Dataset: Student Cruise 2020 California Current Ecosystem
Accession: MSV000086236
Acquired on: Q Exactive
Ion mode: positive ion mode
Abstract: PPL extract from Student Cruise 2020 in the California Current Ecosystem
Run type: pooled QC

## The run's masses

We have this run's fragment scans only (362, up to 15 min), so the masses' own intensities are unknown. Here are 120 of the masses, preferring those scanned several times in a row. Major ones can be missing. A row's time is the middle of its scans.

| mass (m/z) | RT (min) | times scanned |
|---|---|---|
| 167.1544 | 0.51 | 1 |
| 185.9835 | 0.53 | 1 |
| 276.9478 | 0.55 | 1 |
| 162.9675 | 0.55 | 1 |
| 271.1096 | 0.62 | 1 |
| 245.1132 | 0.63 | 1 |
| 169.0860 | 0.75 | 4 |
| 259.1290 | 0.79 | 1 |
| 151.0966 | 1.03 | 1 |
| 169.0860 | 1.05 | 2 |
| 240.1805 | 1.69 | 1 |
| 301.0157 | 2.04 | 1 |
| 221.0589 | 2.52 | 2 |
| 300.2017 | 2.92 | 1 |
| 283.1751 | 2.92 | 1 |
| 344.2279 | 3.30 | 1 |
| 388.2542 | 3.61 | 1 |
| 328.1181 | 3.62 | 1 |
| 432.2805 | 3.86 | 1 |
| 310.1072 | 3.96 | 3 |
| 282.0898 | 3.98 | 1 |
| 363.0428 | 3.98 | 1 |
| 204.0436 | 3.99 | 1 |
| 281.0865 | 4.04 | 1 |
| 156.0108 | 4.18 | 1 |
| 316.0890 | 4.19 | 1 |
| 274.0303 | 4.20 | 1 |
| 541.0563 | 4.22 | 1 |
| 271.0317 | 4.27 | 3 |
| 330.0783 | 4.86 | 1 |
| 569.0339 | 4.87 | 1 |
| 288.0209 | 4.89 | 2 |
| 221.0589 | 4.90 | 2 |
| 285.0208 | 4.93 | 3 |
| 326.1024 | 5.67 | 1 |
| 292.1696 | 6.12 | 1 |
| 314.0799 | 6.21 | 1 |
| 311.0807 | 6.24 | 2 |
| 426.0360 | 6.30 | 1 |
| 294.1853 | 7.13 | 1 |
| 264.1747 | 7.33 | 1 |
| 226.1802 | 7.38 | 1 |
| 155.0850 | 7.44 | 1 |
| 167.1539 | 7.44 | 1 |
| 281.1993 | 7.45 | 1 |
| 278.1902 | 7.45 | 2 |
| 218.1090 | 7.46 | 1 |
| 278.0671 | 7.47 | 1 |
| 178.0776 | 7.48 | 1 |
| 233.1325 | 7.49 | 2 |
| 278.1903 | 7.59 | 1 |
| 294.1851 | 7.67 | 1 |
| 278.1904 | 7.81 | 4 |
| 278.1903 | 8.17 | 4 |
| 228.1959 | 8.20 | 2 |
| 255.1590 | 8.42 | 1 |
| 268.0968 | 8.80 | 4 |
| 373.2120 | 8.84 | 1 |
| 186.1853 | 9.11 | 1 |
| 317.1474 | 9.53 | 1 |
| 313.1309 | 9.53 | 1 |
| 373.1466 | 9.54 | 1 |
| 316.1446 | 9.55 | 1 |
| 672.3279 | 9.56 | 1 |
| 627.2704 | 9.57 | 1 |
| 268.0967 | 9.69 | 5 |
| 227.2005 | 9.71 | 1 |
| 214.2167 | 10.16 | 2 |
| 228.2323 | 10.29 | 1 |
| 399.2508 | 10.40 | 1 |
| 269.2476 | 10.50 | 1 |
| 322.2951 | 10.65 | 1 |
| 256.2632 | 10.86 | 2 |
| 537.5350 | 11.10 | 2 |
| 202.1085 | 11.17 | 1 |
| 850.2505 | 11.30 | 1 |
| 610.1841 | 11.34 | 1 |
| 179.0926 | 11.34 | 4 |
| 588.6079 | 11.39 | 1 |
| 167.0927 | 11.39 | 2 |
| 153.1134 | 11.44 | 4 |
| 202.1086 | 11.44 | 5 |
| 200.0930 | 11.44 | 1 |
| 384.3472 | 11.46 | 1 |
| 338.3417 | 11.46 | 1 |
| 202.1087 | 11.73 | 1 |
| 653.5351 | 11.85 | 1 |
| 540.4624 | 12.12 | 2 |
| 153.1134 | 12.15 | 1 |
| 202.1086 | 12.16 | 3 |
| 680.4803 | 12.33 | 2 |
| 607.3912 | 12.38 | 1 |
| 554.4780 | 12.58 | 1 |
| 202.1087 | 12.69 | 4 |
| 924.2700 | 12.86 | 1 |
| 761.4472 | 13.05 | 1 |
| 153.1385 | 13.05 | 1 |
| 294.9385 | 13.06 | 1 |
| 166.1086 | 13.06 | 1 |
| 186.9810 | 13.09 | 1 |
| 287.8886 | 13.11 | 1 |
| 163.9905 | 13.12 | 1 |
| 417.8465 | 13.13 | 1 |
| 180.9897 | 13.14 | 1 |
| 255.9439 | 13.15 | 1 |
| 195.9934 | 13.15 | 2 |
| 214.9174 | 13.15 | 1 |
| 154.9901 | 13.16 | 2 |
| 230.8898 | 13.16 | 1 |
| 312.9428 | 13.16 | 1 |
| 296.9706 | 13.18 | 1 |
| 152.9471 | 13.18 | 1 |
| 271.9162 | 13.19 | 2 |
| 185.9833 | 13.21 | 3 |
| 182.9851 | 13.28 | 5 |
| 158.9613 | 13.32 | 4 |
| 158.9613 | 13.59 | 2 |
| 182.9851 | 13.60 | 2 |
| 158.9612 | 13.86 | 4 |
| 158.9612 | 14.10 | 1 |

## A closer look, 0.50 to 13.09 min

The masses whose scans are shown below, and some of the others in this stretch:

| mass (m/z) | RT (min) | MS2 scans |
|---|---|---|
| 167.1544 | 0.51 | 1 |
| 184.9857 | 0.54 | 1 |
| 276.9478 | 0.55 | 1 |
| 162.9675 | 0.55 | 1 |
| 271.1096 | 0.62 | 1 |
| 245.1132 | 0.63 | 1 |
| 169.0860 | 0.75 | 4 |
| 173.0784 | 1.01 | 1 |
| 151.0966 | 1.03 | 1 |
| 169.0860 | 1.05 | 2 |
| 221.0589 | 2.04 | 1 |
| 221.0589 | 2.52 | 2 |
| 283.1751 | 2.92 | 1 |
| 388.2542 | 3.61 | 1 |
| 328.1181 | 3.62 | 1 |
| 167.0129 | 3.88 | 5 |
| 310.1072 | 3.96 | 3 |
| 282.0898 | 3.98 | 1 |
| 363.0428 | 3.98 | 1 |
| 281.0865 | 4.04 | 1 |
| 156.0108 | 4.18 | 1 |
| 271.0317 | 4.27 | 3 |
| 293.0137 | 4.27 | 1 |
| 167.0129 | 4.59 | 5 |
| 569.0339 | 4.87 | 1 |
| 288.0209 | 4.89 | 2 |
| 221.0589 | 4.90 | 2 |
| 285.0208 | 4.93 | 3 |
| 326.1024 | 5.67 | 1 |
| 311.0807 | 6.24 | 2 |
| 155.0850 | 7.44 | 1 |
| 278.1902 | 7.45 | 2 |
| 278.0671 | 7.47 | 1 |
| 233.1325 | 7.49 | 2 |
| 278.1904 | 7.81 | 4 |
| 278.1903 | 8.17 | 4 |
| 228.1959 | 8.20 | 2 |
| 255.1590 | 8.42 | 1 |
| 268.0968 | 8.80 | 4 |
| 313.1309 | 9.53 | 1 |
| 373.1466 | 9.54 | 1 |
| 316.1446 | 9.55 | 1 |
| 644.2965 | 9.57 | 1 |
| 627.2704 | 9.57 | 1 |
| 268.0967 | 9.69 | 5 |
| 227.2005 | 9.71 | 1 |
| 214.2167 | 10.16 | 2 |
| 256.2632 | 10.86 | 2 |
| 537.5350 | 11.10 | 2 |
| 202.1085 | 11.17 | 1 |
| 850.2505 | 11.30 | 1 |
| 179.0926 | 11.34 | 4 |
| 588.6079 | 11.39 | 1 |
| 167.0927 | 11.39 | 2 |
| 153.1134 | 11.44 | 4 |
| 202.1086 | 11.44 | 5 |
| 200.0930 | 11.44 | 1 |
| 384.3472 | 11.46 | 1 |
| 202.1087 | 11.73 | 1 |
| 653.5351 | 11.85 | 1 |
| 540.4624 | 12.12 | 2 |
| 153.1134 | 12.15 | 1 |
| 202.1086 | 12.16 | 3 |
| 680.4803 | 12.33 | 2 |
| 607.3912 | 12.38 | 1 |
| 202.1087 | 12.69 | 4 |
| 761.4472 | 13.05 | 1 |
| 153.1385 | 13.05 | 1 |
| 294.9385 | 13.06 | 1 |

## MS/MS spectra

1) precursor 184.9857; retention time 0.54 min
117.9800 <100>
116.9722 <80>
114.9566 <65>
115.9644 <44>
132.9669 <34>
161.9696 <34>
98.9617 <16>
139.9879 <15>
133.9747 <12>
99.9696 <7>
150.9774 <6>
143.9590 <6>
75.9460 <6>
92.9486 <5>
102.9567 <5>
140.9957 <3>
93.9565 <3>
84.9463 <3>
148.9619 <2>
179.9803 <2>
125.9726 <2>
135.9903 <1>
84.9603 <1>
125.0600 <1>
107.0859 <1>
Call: Reads as inorganic or metal-containing ion. Estimated probability 0.80.

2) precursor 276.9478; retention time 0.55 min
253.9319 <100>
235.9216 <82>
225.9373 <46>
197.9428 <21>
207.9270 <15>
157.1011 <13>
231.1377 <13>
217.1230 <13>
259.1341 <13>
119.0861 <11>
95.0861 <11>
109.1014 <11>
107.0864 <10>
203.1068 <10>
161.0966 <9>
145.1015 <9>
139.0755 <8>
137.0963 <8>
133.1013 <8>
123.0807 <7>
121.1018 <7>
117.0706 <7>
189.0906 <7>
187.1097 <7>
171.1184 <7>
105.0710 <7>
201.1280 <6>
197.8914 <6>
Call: Formula: undetermined. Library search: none.

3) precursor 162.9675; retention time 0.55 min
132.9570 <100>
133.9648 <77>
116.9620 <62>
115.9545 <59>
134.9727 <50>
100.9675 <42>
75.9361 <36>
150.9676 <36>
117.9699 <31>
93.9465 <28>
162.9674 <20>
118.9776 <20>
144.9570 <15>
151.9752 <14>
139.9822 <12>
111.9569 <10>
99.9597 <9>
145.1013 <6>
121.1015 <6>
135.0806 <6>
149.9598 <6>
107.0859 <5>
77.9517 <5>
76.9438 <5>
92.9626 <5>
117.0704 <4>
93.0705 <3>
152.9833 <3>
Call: Reads as inorganic or metal-containing ion. Estimated probability 0.80.

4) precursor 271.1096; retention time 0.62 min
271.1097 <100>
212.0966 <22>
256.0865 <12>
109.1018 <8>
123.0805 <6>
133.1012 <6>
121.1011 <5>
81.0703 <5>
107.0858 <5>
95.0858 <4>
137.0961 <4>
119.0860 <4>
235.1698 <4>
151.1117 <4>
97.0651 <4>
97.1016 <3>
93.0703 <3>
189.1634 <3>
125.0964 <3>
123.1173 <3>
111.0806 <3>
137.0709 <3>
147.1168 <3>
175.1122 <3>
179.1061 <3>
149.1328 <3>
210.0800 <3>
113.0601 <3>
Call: Small ions: 151.1117 C10H15O+, 149.1328 C11H17+, 147.1168 C11H15+, 137.0961 C9H13O+, 137.0709 C7H9N2O+, 133.1012 C10H13+, 125.0964 C8H13O+, 123.1173 C9H15+, 123.0805 C8H11O+, 121.1011 C9H13+, 119.0860 C9H11+, 113.0601 C6H9O2+, 111.0806 C7H11O+, 109.1018 C8H13+, 107.0858 C8H11+, 97.1016 C7H13+, 97.0651 C6H9O+, 95.0858 C7H11+, 93.0703 C7H9+, 81.0703 C6H9+. Candidate ion formulas, none certain: C13H20O4P+ 0.36; C14H20ClO3+ 0.15. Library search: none.

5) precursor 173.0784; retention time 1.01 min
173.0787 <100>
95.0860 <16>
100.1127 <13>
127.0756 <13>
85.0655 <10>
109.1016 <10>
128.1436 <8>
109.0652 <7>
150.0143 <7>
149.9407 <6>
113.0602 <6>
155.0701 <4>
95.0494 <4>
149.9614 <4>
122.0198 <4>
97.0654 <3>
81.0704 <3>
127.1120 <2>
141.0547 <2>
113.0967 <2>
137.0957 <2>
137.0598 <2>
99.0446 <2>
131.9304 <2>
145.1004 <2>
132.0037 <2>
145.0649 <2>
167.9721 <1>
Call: Composition C6H14NaO4+; not identified further. Another ion of the same compound would help confirm this.

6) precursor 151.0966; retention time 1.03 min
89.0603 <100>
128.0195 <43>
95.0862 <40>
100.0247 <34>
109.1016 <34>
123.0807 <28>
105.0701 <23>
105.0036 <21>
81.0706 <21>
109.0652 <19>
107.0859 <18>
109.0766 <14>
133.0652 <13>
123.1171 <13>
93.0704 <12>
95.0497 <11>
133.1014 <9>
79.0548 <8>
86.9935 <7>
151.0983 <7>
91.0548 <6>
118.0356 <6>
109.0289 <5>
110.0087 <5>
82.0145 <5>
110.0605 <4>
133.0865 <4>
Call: [M+H]+ of C6H14O4, probably Triethylene glycol, OCCOCCOCCO. Much of the strong signal is not assigned to this ion.

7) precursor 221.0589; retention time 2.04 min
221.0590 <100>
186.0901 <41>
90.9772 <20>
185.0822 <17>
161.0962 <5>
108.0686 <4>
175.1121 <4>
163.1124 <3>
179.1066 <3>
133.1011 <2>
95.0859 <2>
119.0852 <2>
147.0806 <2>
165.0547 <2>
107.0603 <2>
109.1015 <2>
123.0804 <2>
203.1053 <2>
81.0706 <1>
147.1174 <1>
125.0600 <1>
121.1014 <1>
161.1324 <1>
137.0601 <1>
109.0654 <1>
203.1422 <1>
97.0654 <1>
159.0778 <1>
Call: Best ion formula, uncertain: C10H10ClN4+. This spectrum alone may not be enough to confirm it. Estimated probability 0.77.
Ranked candidates for C10H9ClN4 [M+H]+: 4-N-(6-chloropyridazin-3-yl)benzene-1,4-diamine, Nc1ccc(Nc2ccc(Cl)nn2)cc1 (0.05); Nc1ccc(Nc2nccc(Cl)n2)cc1 (in silico) (0.04); 4-N-(5-chloropyrimidin-2-yl)benzene-1,4-diamine, Nc1ccc(Nc2ncc(Cl)cn2)cc1 (0.04); something else (0.87)
Peaks: m/z 221.0590 precursor; m/z 186.0901 C10H10N4+•; m/z 185.0822 C10H9N4+ loss of HCl; m/z 108.0686 C6H8N2+•; m/z 107.0603 C6H7N2+

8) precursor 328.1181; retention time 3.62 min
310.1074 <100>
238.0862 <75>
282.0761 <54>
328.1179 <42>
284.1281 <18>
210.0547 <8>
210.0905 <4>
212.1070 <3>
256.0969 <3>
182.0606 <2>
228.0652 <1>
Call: Ion C18H18NO5+, likely [M+H]+ of C18H17NO5; structure open. Estimated probability 0.98.
Peaks: m/z 328.1179 precursor; m/z 284.1281 C17H18NO3+ loss of CO2; m/z 282.0761 C16H12NO4+ loss of C2H6O; m/z 238.0862 C15H12NO2+ loss of C3H6O3; m/z 210.0547 C13H8NO2+

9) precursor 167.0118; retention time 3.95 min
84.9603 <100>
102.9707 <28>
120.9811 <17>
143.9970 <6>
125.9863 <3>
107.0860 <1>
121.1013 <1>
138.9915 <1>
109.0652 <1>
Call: Reads as inorganic or metal-containing ion. Estimated probability 0.80.

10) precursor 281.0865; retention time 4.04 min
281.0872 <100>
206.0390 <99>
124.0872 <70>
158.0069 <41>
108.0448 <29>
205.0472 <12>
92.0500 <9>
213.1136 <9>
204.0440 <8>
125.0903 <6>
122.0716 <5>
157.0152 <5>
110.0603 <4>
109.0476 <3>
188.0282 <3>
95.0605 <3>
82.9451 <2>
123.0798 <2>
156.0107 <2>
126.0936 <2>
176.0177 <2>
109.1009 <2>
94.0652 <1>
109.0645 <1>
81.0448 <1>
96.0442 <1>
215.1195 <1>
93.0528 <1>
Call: Small ions: 124.0872 C6H10N3+, 108.0448 C6H6NO+. Formula: undetermined. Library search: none.

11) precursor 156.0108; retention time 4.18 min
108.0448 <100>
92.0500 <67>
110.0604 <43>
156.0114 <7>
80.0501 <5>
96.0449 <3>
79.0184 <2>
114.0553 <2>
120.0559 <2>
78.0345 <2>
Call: [M+H-H2O]+ of C6H7NO3S; best candidate, uncertain: Sulfanilic acid, Nc1ccc(S(=O)(=O)O)cc1. Estimated probability 0.64. Class: Benzene and substituted derivatives.
Ranked candidates for C6H7NO3S [M+H-H2O]+: Sulfanilic acid, Nc1ccc(S(=O)(=O)O)cc1 (0.64); something else (0.36)
Peaks: m/z 156.0114 precursor; m/z 108.0448 C6H6NO+ loss of OS; m/z 92.0500 C6H6N+ loss of O2S; m/z 80.0501 C5H6N+ loss of CO2S

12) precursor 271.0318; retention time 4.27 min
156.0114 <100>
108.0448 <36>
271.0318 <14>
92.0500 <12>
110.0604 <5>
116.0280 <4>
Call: Putatively sulfamethizole (C9H10N4O2S2, [M+H]+): Cc1nnc(NS(=O)(=O)c2ccc(N)cc2)s1. Compound class: Benzene and substituted derivatives.
Peaks: m/z 271.0318 precursor; m/z 156.0114 C6H6NO2S+ (*S(=O)(=O)c1ccc(N)cc1); m/z 116.0280 C3H6N3S+; m/z 110.0604 C6H8NO+; m/z 108.0448 C6H6NO+; m/z 92.0500 C6H6N+ (*c1ccc(N)cc1)

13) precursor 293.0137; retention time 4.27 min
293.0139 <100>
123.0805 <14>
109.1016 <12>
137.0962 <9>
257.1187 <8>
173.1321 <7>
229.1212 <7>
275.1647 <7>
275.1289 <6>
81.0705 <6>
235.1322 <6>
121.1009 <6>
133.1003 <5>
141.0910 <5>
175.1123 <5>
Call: Comes out with scan 12, and together they fit one molecule, C9H10N4O2S2, as [M+H]+ there and [M+Na]+ here. So this ion is probably C9H10N4NaO2S2+.

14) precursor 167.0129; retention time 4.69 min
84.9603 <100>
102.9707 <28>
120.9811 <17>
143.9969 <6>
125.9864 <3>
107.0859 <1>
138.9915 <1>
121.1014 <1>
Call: Reads as inorganic or metal-containing ion. Estimated probability 0.80.

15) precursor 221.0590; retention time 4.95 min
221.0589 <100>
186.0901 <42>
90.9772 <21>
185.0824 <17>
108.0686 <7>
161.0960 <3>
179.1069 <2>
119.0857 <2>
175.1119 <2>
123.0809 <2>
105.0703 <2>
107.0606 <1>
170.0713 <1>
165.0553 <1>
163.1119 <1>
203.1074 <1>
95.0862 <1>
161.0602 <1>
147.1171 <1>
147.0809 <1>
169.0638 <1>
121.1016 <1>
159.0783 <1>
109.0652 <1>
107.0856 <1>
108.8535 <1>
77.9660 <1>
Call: Ion C10H10ClN4+, likely [M+H]+ of C10H9ClN4; structure open. A better scan would help confirm this. Estimated probability 0.91.
Ranked candidates for C10H9ClN4 [M+H]+: 4-N-(6-chloropyridazin-3-yl)benzene-1,4-diamine, Nc1ccc(Nc2ccc(Cl)nn2)cc1 (0.26); 4-N-(5-chloropyrimidin-2-yl)benzene-1,4-diamine, Nc1ccc(Nc2ncc(Cl)cn2)cc1 (0.04); Nc1ccc(Nc2nccc(Cl)n2)cc1 (in silico) (0.03); something else (0.67)
Peaks: m/z 221.0589 precursor; m/z 186.0901 C10H10N4+•; m/z 185.0824 C10H9N4+ loss of HCl; m/z 108.0686 C6H8N2+•

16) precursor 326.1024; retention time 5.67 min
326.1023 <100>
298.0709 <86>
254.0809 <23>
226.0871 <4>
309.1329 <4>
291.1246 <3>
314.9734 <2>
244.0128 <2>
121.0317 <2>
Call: Composition C18H16NO5+; not identified further.

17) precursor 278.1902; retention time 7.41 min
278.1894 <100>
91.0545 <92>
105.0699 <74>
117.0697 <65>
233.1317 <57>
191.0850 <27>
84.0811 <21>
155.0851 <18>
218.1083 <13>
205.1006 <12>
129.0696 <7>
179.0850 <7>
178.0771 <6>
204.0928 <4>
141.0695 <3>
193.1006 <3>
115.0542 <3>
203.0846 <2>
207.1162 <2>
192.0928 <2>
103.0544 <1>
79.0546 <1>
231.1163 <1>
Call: Candidate ion formulas, none certain: C20H24N+ 0.83. The first would be C20H23N as [M+H]+. Assuming C20H24N+: fragments: 129.0696 C10H9+, 117.0697 C9H9+, 105.0699 C8H9+, 91.0545 C7H7+, 84.0811 C5H10N+. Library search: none.

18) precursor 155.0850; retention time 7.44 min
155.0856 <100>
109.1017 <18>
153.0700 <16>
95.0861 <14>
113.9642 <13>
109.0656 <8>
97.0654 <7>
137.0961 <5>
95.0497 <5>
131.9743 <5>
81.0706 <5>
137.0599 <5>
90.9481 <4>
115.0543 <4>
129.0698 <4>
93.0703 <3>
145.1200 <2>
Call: Best ion formula, uncertain: C12H11+. Possibly formed in the source.

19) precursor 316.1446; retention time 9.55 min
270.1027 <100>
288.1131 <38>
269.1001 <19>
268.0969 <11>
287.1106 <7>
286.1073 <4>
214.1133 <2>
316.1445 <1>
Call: Losses from the precursor: C2H4 to 288.1131, C2H6O to 270.1027. Formula: undetermined. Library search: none.

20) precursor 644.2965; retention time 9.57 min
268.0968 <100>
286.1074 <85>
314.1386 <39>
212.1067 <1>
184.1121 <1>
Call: Composition C36H42N3O8+; not identified further. Another ion of the same compound would help confirm this.

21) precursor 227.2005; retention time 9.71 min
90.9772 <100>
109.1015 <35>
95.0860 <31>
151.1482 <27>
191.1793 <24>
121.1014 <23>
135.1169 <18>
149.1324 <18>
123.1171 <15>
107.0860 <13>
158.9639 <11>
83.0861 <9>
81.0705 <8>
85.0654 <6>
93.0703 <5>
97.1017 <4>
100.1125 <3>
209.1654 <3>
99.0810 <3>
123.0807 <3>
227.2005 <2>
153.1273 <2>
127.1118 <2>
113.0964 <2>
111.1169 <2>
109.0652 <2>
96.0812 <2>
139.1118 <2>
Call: Ion C14H27O2+, likely [M+H]+ of C14H26O2; structure open. Estimated probability 0.97.
Peaks: m/z 227.2005 precursor; m/z 191.1793 C14H23+ loss of 2 H2O; m/z 151.1482 C11H19+ loss of C3H8O2; m/z 149.1324 C11H17+; m/z 123.1171 C9H15+; m/z 121.1014 C9H13+; m/z 109.1015 C8H13+; m/z 107.0860 C8H11+; m/z 95.0860 C7H11+; m/z 93.0703 C7H9+; m/z 85.0654 C5H9O+; m/z 83.0861 C6H11+; m/z 81.0705 C6H9+

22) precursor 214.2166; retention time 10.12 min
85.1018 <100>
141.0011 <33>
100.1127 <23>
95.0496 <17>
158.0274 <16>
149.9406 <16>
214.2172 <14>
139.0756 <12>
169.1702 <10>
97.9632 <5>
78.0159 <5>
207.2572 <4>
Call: Ion C13H28NO+, likely [M+H]+ of C13H27NO; structure open. Estimated probability 0.73.
Peaks: m/z 214.2172 precursor; m/z 100.1127 C6H14N+; m/z 85.1018 C6H13+

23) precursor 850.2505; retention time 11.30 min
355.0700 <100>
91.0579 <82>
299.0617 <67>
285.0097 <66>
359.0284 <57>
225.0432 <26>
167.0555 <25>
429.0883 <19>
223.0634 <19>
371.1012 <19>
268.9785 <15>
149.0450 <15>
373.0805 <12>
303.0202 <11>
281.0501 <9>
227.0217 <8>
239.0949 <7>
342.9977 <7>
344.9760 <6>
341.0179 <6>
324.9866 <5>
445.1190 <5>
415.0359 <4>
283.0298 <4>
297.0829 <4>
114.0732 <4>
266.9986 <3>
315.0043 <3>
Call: Reads as siloxane background ion. Estimated probability 0.95.

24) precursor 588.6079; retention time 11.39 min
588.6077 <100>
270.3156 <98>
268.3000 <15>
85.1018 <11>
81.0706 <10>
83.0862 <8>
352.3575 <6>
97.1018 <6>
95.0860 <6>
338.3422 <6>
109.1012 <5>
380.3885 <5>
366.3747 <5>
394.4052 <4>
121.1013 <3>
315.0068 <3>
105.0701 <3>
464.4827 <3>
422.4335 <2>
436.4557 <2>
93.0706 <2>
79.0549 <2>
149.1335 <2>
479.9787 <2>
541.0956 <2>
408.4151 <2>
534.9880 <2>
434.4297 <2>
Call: Ion C40H78NO+, likely [M+H]+ of C40H77NO; structure open. Estimated probability 0.75.
Ranked candidates for C40H77NO [M+H]+: N-[(Z)-octadec-9-enyl]docos-13-enamide, CCCCCCCCC=CCCCCCCCCCCCC(=O)NCCCCCCCCC=CCCCCCCCC (0.23); N-[(9Z,12Z)-octadeca-9,12-dienyl]docosanamide, CCCCCC=CCC=CCCCCCCCCNC(=O)CCCCCCCCCCCCCCCCCCCCC (0.06); 20-methyl-N-octadecylhenicosa-10,20-dienamide, C=C(C)CCCCCCCCC=CCCCCCCCCC(=O)NCCCCCCCCCCCCCCCCCC (0.03); something else (0.68)
Peaks: m/z 588.6077 precursor; m/z 394.4052 C26H52NO+; m/z 366.3747 C24H48NO+; m/z 352.3575 C23H46NO+; m/z 338.3422 C22H44NO+; m/z 270.3156 C18H40N+; m/z 268.3000 C18H38N+; m/z 109.1012 C8H13+; m/z 97.1018 C7H13+; m/z 95.0860 C7H11+; m/z 85.1018 C6H13+; m/z 83.0862 C6H11+; m/z 81.0706 C6H9+

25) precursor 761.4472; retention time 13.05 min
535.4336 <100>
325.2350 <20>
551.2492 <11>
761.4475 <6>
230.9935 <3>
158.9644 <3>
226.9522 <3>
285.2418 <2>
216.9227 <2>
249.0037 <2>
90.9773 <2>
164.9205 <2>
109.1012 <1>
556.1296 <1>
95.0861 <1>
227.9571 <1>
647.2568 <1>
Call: Probably SQDG 28:0, C37H70O12S, as [M+Na]+. Estimated probability 0.73.
Peaks: m/z 761.4475 precursor; m/z 325.2350 C17H34NaO4+

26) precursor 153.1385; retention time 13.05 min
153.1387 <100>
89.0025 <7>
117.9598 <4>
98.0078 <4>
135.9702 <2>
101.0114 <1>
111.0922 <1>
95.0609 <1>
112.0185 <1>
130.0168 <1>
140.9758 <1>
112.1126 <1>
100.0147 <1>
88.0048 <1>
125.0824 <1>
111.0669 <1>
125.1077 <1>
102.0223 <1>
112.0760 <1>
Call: Losses from the precursor: C3H6 to 111.0922. Small ions: 125.1077 C7H13N2+, 112.1126 C7H14N+, 111.0922 C6H11N2+, 95.0609 C5H7N2+. Formula: undetermined. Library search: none.

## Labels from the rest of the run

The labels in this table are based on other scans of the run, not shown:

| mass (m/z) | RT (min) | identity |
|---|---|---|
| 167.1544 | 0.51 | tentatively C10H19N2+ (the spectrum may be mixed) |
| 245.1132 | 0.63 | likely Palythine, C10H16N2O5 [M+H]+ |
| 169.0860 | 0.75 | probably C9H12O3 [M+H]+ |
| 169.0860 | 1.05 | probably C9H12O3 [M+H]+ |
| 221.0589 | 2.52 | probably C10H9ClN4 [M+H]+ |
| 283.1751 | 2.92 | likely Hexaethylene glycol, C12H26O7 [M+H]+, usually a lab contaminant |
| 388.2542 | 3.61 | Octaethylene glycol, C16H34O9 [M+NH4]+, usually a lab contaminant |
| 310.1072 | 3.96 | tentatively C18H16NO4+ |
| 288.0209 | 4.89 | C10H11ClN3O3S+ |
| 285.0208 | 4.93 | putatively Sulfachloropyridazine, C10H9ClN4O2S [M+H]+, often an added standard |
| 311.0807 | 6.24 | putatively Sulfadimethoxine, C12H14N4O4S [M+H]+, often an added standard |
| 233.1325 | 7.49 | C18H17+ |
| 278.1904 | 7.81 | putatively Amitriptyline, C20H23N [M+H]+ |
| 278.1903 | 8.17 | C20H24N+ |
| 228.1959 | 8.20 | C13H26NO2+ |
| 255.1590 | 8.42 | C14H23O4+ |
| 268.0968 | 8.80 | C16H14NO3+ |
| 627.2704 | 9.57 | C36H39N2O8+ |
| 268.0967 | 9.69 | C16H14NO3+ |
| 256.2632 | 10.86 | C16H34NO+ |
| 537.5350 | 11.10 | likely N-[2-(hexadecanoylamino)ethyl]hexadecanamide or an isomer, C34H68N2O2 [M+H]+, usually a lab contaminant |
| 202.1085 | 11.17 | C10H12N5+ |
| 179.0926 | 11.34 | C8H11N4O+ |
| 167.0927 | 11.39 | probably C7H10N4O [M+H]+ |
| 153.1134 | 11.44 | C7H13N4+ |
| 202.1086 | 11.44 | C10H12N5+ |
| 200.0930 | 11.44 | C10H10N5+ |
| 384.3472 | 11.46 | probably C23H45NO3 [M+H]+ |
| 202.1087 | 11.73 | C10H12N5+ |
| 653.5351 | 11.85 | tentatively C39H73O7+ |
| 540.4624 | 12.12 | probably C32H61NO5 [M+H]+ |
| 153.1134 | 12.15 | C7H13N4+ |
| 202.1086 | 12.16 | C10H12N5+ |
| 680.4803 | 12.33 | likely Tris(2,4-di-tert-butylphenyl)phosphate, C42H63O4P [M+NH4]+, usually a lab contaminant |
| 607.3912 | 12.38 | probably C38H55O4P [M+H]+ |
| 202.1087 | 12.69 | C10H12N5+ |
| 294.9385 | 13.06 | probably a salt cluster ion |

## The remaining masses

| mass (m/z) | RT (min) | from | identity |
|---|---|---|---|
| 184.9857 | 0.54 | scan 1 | probably an inorganic or metal-containing ion |
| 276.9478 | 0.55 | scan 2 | unknown |
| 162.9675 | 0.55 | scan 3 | probably an inorganic or metal-containing ion |
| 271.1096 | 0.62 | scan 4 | unknown |
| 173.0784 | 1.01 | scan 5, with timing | probably [M+Na]+ of the molecule that gives 151.0966 (likely Triethylene glycol), usually a lab contaminant |
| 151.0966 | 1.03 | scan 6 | likely Triethylene glycol, C6H14O4 [M+H]+ (the spectrum may be mixed), usually a lab contaminant |
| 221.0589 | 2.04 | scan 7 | tentatively C10H10ClN4+ |
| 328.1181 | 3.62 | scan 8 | probably C18H17NO5 [M+H]+ |
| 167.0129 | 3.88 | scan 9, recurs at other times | probably an inorganic or metal-containing ion (perhaps background, or a peak's tail) |
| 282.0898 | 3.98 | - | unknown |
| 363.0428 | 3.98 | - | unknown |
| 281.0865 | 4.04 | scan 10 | unknown |
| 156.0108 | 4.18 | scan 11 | tentatively Sulfanilic acid, C6H7NO3S [M+H-H2O]+, usually a lab contaminant |
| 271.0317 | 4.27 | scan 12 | putatively sulfamethizole, C9H10N4O2S2 [M+H]+, often an added standard |
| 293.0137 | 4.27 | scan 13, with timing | probably [M+Na]+ of the molecule that gives 271.0317 (putatively sulfamethizole), often an added standard |
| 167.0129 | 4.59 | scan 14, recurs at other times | probably an inorganic or metal-containing ion (perhaps background, or a peak's tail) |
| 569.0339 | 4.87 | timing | probably [2M+H]+ of the molecule that gives 285.0208 (putatively Sulfachloropyridazine), often an added standard |
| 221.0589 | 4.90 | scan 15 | probably C10H9ClN4 [M+H]+ |
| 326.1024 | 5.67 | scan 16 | probably C18H16NO5+ |
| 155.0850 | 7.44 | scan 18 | tentatively C12H11+ |
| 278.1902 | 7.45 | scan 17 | unknown |
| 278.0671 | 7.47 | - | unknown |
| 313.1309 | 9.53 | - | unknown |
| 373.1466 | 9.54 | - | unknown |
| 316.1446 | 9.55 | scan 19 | unknown |
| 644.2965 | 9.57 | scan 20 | probably C36H42N3O8+ |
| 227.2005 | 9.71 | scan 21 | probably C14H26O2 [M+H]+ |
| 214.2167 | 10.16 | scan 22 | probably C13H27NO [M+H]+ |
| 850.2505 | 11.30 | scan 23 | probably a siloxane background ion |
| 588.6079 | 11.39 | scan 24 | probably C40H77NO [M+H]+ |
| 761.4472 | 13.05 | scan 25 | likely SQDG 28:0, C37H70O12S [M+Na]+ |
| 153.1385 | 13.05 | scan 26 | unknown |

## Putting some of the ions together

- At 1.03 min, 2 masses probably come from one molecule, likely Triethylene glycol (C6H14O4), usually a lab contaminant: 151.0966 [M+H]+ and 173.0784 [M+Na]+.
- At 4.27 min, 2 masses probably come from one molecule, putatively sulfamethizole (C9H10N4O2S2), often an added standard: 271.0317 [M+H]+ and 293.0137 [M+Na]+.
- At 4.93 min, 2 masses probably come from one molecule, putatively Sulfachloropyridazine (C10H9ClN4O2S), often an added standard: 285.0208 [M+H]+ and 569.0339 [2M+H]+.